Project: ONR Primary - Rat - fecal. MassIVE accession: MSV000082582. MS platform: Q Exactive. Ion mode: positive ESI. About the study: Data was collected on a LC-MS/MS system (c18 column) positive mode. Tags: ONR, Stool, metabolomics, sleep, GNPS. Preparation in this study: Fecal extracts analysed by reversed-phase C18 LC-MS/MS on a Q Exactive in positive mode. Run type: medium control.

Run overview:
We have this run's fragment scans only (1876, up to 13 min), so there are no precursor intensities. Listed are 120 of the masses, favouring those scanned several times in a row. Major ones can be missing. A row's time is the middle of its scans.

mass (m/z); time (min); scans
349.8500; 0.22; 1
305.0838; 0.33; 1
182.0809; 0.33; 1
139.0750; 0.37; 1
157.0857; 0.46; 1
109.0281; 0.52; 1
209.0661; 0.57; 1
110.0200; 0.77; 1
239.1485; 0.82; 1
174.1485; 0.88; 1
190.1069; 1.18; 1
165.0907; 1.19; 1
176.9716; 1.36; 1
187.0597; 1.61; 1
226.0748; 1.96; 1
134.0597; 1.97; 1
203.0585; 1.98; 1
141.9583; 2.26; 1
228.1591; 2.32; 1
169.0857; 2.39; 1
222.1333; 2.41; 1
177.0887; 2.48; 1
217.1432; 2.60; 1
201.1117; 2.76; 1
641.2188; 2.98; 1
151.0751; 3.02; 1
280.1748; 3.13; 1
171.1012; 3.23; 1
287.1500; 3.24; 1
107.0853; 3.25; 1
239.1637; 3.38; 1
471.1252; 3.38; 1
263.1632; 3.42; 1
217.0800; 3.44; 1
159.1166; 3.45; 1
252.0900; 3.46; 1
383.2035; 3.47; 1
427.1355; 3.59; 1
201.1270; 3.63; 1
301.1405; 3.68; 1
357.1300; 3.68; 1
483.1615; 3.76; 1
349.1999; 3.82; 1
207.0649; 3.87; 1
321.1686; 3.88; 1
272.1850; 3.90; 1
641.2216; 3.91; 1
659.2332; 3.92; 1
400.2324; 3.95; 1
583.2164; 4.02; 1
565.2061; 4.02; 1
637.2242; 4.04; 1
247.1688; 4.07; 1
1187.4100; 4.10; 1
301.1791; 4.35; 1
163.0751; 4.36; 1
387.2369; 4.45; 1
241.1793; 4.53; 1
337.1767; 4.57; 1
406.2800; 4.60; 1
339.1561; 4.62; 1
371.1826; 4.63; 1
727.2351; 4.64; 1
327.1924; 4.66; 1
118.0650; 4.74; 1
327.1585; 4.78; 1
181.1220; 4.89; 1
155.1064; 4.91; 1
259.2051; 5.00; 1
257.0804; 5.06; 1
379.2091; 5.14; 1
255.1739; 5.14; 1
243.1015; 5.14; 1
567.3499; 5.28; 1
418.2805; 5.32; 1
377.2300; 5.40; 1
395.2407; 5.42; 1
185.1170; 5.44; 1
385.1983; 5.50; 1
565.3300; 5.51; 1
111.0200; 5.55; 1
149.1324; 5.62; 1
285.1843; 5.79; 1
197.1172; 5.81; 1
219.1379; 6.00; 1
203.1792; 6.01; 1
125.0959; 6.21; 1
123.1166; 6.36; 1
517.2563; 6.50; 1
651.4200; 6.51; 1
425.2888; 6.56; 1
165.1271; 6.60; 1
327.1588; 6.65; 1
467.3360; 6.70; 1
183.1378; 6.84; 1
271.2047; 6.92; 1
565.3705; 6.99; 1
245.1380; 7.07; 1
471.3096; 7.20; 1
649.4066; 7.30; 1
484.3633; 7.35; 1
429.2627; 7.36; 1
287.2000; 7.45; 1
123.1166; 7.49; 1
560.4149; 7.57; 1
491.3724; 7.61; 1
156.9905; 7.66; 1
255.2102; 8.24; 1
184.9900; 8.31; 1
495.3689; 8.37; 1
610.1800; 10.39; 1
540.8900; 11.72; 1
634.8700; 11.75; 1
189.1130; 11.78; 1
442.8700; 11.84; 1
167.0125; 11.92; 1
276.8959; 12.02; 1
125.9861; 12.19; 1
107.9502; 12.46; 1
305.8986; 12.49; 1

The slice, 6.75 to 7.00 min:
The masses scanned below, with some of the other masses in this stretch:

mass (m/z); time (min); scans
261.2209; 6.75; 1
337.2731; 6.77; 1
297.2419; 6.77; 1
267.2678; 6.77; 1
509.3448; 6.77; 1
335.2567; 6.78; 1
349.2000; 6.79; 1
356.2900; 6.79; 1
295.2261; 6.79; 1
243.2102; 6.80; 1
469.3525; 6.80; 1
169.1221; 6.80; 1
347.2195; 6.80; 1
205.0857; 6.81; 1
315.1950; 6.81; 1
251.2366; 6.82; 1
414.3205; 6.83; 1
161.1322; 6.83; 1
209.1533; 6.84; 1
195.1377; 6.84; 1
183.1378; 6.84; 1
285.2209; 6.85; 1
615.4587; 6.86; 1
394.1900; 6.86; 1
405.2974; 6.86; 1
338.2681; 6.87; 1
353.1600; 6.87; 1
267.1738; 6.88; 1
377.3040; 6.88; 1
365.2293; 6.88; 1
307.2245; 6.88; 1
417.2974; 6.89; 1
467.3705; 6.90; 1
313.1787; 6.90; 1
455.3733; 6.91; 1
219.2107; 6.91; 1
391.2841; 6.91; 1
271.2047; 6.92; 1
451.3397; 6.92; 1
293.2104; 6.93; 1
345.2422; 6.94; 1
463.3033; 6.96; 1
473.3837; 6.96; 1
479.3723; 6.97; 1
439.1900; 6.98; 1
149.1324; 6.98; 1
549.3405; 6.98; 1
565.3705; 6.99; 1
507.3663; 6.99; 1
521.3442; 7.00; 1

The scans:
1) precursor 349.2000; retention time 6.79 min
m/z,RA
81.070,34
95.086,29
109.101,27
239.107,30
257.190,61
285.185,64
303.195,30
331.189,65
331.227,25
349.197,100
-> Likely formula C20H28O5 ([M+H]+, ion C20H29O5+). Confidence 0.84.
Candidates for C20H28O5 [M+H]+, with the chance of each: Gibberellin A53, C=C1CC23CC1(O)CCC2C1(C)CCCC(C)(C(=O)O)C1C3C(=O)O (8%); C=C1CC23CC1CCC2C1(CO)CCCC(C)(C(=O)O)C1C3C(=O)O (6%); Gibberellin A14, C=C1CC23CC1CCC2C1(C)CCC(O)C(C)(C(=O)O)C1C3C(=O)O (5%); other (81%)
Assigned peaks: 81.070 C6H9+; 95.086 C7H11+; 109.101 C8H13+; 257.190 C18H25O+ loss of C2H4O4; 285.185 C19H25O2+ loss of CH2O2 + H2O; 303.195 C19H27O3+ loss of CH2O2; 349.197 precursor

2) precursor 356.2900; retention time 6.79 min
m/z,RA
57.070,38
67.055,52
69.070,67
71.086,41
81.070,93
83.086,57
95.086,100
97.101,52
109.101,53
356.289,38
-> Formula candidates: C19H38N3O3+ 0.54. Top candidate: [M+H]+ of C19H37N3O3. Assuming C19H38N3O3+: assigned product ions: 109.101 C8H13+, 97.101 C7H13+, 95.086 C7H11+, 83.086 C6H11+, 81.070 C6H9+, 71.086 C5H11+, 69.070 C5H9+, 67.055 C5H7+, 57.070 C4H9+.

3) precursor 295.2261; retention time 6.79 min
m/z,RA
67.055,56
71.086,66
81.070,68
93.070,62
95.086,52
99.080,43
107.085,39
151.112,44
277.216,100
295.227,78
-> Composition C18H31O3+; not identified further. Confidence 1.00. Class: Fatty Acyls.
Assigned peaks: 67.055 C5H7+; 71.086 C5H11+; 81.070 C6H9+; 93.070 C7H9+; 95.086 C7H11+; 99.080 C6H11O+; 107.085 C8H11+; 151.112 C10H15O+; 277.216 C18H29O2+ loss of H2O; 295.227 precursor

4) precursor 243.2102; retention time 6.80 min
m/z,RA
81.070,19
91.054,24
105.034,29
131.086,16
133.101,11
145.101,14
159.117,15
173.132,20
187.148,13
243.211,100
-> Composition C18H27+; not identified further. Confidence 0.98.
Assigned peaks: 81.070 C6H9+; 91.054 C7H7+; 131.086 C10H11+; 133.101 C10H13+; 145.101 C11H13+ loss of C7H14; 159.117 C12H15+ loss of C6H12; 173.132 C13H17+ loss of C5H10; 187.148 C14H19+ loss of C4H8; 243.211 precursor

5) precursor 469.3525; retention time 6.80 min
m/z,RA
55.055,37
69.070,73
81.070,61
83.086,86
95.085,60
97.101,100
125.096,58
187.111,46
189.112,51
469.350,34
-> Ion formula probably C27H49O6+. Another ion of the same compound would help confirm this. Confidence 0.71.
Assigned peaks: 55.055 C4H7+; 69.070 C5H9+; 81.070 C6H9+; 83.086 C6H11+; 95.085 C7H11+; 97.101 C7H13+; 125.096 C8H13O+; 187.111 C13H15O+; 189.112 C9H17O4+; 469.350 precursor

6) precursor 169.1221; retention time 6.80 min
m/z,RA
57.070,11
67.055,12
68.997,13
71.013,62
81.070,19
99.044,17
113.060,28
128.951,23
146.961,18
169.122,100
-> Likely formula C10H16O2 ([M+H]+, ion C10H17O2+). Confidence 0.96.
Assigned peaks: 57.070 C4H9+; 67.055 C5H7+; 68.997 C3HO2+; 71.013 C3H3O2+ loss of C7H14; 81.070 C6H9+ loss of C4H8O2; 99.044 C5H7O2+ loss of C5H10; 113.060 C6H9O2+ loss of C4H8; 169.122 precursor

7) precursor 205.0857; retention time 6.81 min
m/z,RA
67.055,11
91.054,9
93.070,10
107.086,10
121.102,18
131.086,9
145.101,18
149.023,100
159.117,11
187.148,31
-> Composition C12H13O3+; not identified further. Confidence 1.00.
Assigned peaks: 67.055 C5H7+; 91.054 C7H7+; 93.070 C7H9+; 107.086 C8H11+ loss of C4H2O3; 121.102 C9H13+ loss of C3O3; 131.086 C10H11+ loss of C2H2O3; 149.023 C8H5O3+ loss of C4H8

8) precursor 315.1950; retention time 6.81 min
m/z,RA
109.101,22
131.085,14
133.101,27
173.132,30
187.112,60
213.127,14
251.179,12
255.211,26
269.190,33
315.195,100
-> Composition C20H27O3+; not identified further. Confidence 1.00.
Assigned peaks: 109.101 C8H13+; 131.085 C10H11+; 133.101 C10H13+; 173.132 C13H17+; 187.112 C13H15O+; 213.127 C15H17O+; 251.179 C19H23+ loss of CH2O2 + H2O; 269.190 C19H25O+ loss of CH2O2; 315.195 precursor

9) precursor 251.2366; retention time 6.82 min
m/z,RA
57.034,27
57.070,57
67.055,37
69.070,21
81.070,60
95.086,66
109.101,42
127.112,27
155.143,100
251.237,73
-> Likely formula C17H30O ([M+H]+, ion C17H31O+). Confidence 0.81.
Candidates for C17H30O [M+H]+, with the chance of each: CCCCCCCCC(=O)C=CC1CCCCC1 (in silico) (11%); other (89%)
Assigned peaks: 57.034 C3H5O+; 57.070 C4H9+; 67.055 C5H7+; 69.070 C5H9+; 81.070 C6H9+; 95.086 C7H11+; 109.101 C8H13+; 127.112 C8H15O+; 155.143 C10H19O+ loss of C7H12; 251.237 precursor

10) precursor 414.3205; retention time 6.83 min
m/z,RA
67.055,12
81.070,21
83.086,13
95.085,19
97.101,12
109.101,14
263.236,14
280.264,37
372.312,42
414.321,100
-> Composition C23H44NO5+; not identified further. Confidence 0.99.
Assigned peaks: 67.055 C5H7+; 81.070 C6H9+; 83.086 C6H11+; 95.085 C7H11+; 97.101 C7H13+; 109.101 C8H13+; 263.236 C18H31O+; 280.264 C18H34NO+; 372.312 C21H42NO4+ loss of C2H2O; 414.321 precursor

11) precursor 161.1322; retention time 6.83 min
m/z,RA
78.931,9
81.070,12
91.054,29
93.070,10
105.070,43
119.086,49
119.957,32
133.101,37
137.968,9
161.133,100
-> Composition C12H17+; not identified further. Confidence 1.00.
Candidates for C12H18O [M+H-H2O]+, with the chance of each: CC1(C)C2CC=C(C3(O)CC3)C1C2 (6%); 2-ethenyl-6-ethylidenebicyclo[2.2.2]octan-2-ol, C=CC1(O)CC2CCC1C(=CC)C2 (6%); other (88%)
Assigned peaks: 81.070 C6H9+ loss of C6H8; 91.054 C7H7+ loss of C5H10; 93.070 C7H9+ loss of C5H8; 105.070 C8H9+ loss of C4H8; 119.086 C9H11+ loss of C3H6; 133.101 C10H13+ loss of C2H4; 161.133 precursor

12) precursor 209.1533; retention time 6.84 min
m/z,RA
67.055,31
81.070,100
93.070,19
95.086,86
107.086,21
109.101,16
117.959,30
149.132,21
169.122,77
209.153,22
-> Composition C13H21O2+; not identified further. Confidence 1.00.
Assigned peaks: 67.055 C5H7+; 81.070 C6H9+; 93.070 C7H9+; 95.086 C7H11+; 107.086 C8H11+; 109.101 C8H13+; 149.132 C11H17+ loss of C2H4O2; 169.122 C10H17O2+ loss of C3H4; 209.153 precursor

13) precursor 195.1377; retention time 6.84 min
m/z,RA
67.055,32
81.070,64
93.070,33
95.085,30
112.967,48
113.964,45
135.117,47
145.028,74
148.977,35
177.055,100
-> Composition C12H19O2+; not identified further. This scan alone may not settle the call. Much of the strong signal is not assigned to this ion.

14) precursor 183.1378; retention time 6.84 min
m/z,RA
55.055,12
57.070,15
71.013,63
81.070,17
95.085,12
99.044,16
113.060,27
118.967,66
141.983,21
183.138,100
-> Ion formula probably C11H19O2+. Confidence 0.68.
Candidates for C11H18O2 [M+H]+, with the chance of each: 2-hexyl-2,3-dihydropyran-4-one, CCCCCCC1CC(=O)C=CO1 (21%); 4-hexyl-3-hydroxycyclopent-2-en-1-one, CCCCCCC1CC(=O)C=C1O (9%); undec-1-ene-1,3-dione, CCCCCCCCC(=O)C=C=O (7%); 2,2-dipropyl-3H-pyran-4-one, CCCC1(CCC)CC(=O)C=CO1 (3%); other (60%)
Assigned peaks: 55.055 C4H7+; 57.070 C4H9+; 71.013 C3H3O2+; 81.070 C6H9+; 95.085 C7H11+ loss of C4H8O2; 99.044 C5H7O2+ loss of C6H12; 113.060 C6H9O2+ loss of C5H10; 183.138 precursor

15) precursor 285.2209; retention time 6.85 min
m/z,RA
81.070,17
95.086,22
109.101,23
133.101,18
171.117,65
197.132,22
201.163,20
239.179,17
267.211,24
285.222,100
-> Composition C20H29O+; not identified further. Confidence 1.00.
Assigned peaks: 81.070 C6H9+; 95.086 C7H11+; 109.101 C8H13+; 133.101 C10H13+; 171.117 C13H15+; 197.132 C15H17+ loss of C5H12O; 201.163 C15H21+ loss of C5H8O; 239.179 C18H23+ loss of C2H6O; 267.211 C20H27+ loss of H2O; 285.222 precursor

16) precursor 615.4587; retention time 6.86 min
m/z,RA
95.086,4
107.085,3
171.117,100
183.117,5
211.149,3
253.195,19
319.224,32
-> By mass alone: 171.117 C13H15+. Formula candidates: C36H64NaO6+ 0.26.

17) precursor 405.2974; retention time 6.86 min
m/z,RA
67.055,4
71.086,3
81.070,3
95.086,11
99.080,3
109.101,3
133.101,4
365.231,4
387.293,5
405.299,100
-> By mass alone: 133.101 C10H13+, 109.101 C8H13+, 99.080 C6H11O+, 95.086 C7H11+, 81.070 C6H9+, 71.086 C5H11+, 67.055 C5H7+.

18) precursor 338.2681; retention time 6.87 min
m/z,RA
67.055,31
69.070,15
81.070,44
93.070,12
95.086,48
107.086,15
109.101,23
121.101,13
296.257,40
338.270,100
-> Composition C20H36NO3+; not identified further. Confidence 1.00.
Assigned peaks: 67.055 C5H7+; 69.070 C5H9+; 81.070 C6H9+; 93.070 C7H9+; 95.086 C7H11+; 107.086 C8H11+; 109.101 C8H13+; 121.101 C9H13+; 296.257 C18H34NO2+ loss of C2H2O; 338.270 precursor

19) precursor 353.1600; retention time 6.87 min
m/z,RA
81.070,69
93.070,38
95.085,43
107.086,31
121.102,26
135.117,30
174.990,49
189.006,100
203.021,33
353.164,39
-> By mass alone: 121.102 C9H13+, 107.086 C8H11+, 95.085 C7H11+, 93.070 C7H9+, 81.070 C6H9+.

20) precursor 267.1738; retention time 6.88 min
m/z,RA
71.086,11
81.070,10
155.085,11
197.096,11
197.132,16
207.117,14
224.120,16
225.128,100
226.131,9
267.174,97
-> Composition C19H23O+; not identified further. Confidence 1.00.
Assigned peaks: 71.086 C5H11+; 81.070 C6H9+; 155.085 C12H11+; 197.096 C14H13O+ loss of C5H10; 197.132 C15H17+ loss of C4H6O; 207.117 C16H15+ loss of C3H8O; 224.120 C16H16O+•; 225.128 C16H17O+ loss of C3H6; 267.174 precursor

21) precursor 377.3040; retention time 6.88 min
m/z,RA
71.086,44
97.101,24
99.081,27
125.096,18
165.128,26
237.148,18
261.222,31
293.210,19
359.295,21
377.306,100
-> Composition C24H41O3+; not identified further. Confidence 0.96.
Assigned peaks: 71.086 C5H11+; 97.101 C7H13+; 99.081 C6H11O+; 125.096 C8H13O+; 165.128 C11H17O+; 237.148 C14H21O3+; 261.222 C18H29O+; 293.210 C18H29O3+ loss of C6H12; 359.295 C24H39O2+ loss of H2O; 377.306 precursor

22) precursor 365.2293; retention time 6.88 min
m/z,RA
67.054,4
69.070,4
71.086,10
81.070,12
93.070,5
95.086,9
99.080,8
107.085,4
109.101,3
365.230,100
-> Composition C19H34NaO5+; not identified further. Another ion of the same compound would help confirm this. Confidence 0.94.
Assigned peaks: 67.054 C5H7+; 69.070 C5H9+; 71.086 C5H11+; 81.070 C6H9+; 93.070 C7H9+; 95.086 C7H11+; 99.080 C6H11O+; 107.085 C8H11+; 109.101 C8H13+; 365.230 precursor

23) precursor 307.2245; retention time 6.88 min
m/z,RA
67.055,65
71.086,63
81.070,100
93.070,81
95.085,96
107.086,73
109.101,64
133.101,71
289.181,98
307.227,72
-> By mass alone: 109.101 C8H13+, 107.086 C8H11+, 95.085 C7H11+, 93.070 C7H9+, 81.070 C6H9+, 71.086 C5H11+, 67.055 C5H7+.

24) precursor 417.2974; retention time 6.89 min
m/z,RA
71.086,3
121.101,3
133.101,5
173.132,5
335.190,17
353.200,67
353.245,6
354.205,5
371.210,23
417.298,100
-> By mass alone: 173.132 C13H17+, 133.101 C10H13+, 121.101 C9H13+.

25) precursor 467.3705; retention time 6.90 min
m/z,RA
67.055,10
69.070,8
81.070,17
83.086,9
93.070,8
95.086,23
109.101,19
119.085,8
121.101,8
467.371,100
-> By mass alone: 121.101 C9H13+, 119.085 C9H11+, 109.101 C8H13+, 95.086 C7H11+, 93.070 C7H9+, 83.086 C6H11+, 81.070 C6H9+, 69.070 C5H9+, 67.055 C5H7+.

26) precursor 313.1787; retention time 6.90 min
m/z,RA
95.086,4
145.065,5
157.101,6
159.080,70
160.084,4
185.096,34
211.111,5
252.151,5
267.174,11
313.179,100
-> Composition C20H25O3+; not identified further. Confidence 1.00.
Assigned peaks: 95.086 C7H11+; 145.065 C10H9O+; 157.101 C12H13+; 159.080 C11H11O+; 185.096 C13H13O+; 211.111 C15H15O+; 267.174 C19H23O+ loss of CH2O2; 313.179 precursor

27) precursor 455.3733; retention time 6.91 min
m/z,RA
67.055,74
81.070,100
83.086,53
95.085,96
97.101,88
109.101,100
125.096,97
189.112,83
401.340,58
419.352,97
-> Level 4: C27H50O5 | [M+H]+.
Assigned peaks: 67.055 C5H7+; 81.070 C6H9+; 83.086 C6H11+; 95.085 C7H11+; 97.101 C7H13+; 109.101 C8H13+; 125.096 C8H13O+; 189.112 C9H17O4+; 401.340 C27H45O2+ loss of 3 H2O; 419.352 C27H47O3+ loss of 2 H2O

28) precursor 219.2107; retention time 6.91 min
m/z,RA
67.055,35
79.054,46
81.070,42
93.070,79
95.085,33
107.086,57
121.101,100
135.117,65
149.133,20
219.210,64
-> Composition C16H27+; not identified further. Confidence 1.00.
Assigned peaks: 67.055 C5H7+; 79.054 C6H7+; 81.070 C6H9+; 93.070 C7H9+; 95.085 C7H11+; 107.086 C8H11+; 121.101 C9H13+ loss of C7H14; 135.117 C10H15+ loss of C6H12; 149.133 C11H17+ loss of C5H10; 219.210 precursor

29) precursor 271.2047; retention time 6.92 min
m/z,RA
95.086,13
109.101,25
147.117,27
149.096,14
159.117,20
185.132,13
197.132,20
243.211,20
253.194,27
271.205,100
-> Composition C19H27O+; not identified further. Confidence 1.00.
Assigned peaks: 95.086 C7H11+; 109.101 C8H13+; 147.117 C11H15+; 149.096 C10H13O+; 159.117 C12H15+; 185.132 C14H17+ loss of C5H10O; 197.132 C15H17+ loss of C4H10O; 243.211 C18H27+ loss of CO; 253.194 C19H25+ loss of H2O; 271.205 precursor

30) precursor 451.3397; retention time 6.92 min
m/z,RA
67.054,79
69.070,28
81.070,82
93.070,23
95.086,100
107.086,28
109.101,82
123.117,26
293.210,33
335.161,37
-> Composition C27H47O5+; not identified further. Confidence 0.98.
Assigned peaks: 67.054 C5H7+; 69.070 C5H9+; 81.070 C6H9+; 93.070 C7H9+; 95.086 C7H11+; 107.086 C8H11+; 109.101 C8H13+; 123.117 C9H15+

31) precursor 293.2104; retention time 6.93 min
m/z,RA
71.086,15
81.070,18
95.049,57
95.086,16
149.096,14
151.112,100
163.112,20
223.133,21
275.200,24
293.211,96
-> Composition C18H29O3+; not identified further. Confidence 1.00.
Assigned peaks: 71.086 C5H11+; 81.070 C6H9+; 95.049 C6H7O+; 95.086 C7H11+; 149.096 C10H13O+; 151.112 C10H15O+; 163.112 C11H15O+; 223.133 C13H19O3+ loss of C5H10; 275.200 C18H27O2+ loss of H2O; 293.211 precursor

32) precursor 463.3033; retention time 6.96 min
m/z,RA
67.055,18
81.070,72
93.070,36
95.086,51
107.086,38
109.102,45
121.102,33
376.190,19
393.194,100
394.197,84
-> By mass alone: 109.102 C8H13+, 95.086 C7H11+, 93.070 C7H9+, 81.070 C6H9+.

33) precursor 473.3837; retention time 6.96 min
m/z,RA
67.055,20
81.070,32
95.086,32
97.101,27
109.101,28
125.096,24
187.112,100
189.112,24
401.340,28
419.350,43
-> By mass alone: 125.096 C8H13O+, 109.101 C8H13+, 97.101 C7H13+, 95.086 C7H11+, 81.070 C6H9+, 67.055 C5H7+. Formula candidates: C28H49N4O2+ 0.27.

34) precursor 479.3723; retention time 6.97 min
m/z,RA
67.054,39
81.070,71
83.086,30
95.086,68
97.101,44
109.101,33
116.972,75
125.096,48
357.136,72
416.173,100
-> Ion formula probably C29H51O5+. Another ion of the same compound would help confirm this. Confidence 0.75.
Assigned peaks: 67.054 C5H7+; 81.070 C6H9+; 83.086 C6H11+; 95.086 C7H11+; 97.101 C7H13+; 109.101 C8H13+; 125.096 C8H13O+

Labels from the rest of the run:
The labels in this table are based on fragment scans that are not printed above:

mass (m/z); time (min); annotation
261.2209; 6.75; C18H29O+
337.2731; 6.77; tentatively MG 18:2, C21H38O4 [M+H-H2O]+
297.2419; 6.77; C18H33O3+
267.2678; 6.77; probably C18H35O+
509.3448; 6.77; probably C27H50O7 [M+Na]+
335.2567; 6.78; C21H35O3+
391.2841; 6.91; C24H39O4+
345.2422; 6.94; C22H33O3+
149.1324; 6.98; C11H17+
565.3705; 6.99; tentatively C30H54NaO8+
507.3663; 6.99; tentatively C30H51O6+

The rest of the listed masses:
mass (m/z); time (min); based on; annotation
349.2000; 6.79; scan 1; probably C20H28O5 [M+H]+
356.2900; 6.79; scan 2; unknown
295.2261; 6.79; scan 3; C18H31O3+
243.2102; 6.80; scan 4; C18H27+
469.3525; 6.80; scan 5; tentatively C27H49O6+
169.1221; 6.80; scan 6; probably C10H16O2 [M+H]+
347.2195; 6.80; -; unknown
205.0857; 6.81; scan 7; C12H13O3+
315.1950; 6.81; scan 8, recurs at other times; C20H27O3+ (perhaps background, or a peak's tail)
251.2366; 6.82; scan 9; probably C17H30O [M+H]+
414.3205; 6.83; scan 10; C23H44NO5+
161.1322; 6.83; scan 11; C12H17+
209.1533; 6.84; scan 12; C13H21O2+
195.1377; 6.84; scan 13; probably C12H19O2+ (the spectrum may be mixed)
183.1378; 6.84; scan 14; tentatively C11H19O2+
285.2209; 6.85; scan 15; C20H29O+
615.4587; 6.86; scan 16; unknown
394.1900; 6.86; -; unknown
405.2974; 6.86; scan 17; unknown
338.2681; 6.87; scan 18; C20H36NO3+
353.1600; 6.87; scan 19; unknown
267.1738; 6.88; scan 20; C19H23O+
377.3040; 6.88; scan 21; C24H41O3+
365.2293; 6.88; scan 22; probably C19H34NaO5+
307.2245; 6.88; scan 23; unknown
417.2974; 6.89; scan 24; unknown
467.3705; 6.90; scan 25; unknown
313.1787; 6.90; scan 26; C20H25O3+
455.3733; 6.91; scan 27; probably C27H50O5 [M+H]+
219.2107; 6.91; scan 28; C16H27+
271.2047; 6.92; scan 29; C19H27O+
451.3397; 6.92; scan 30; C27H47O5+
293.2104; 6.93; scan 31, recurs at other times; C18H29O3+ (perhaps background, or a peak's tail)
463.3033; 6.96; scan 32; unknown
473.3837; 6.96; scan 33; unknown
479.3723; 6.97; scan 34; tentatively C29H51O5+
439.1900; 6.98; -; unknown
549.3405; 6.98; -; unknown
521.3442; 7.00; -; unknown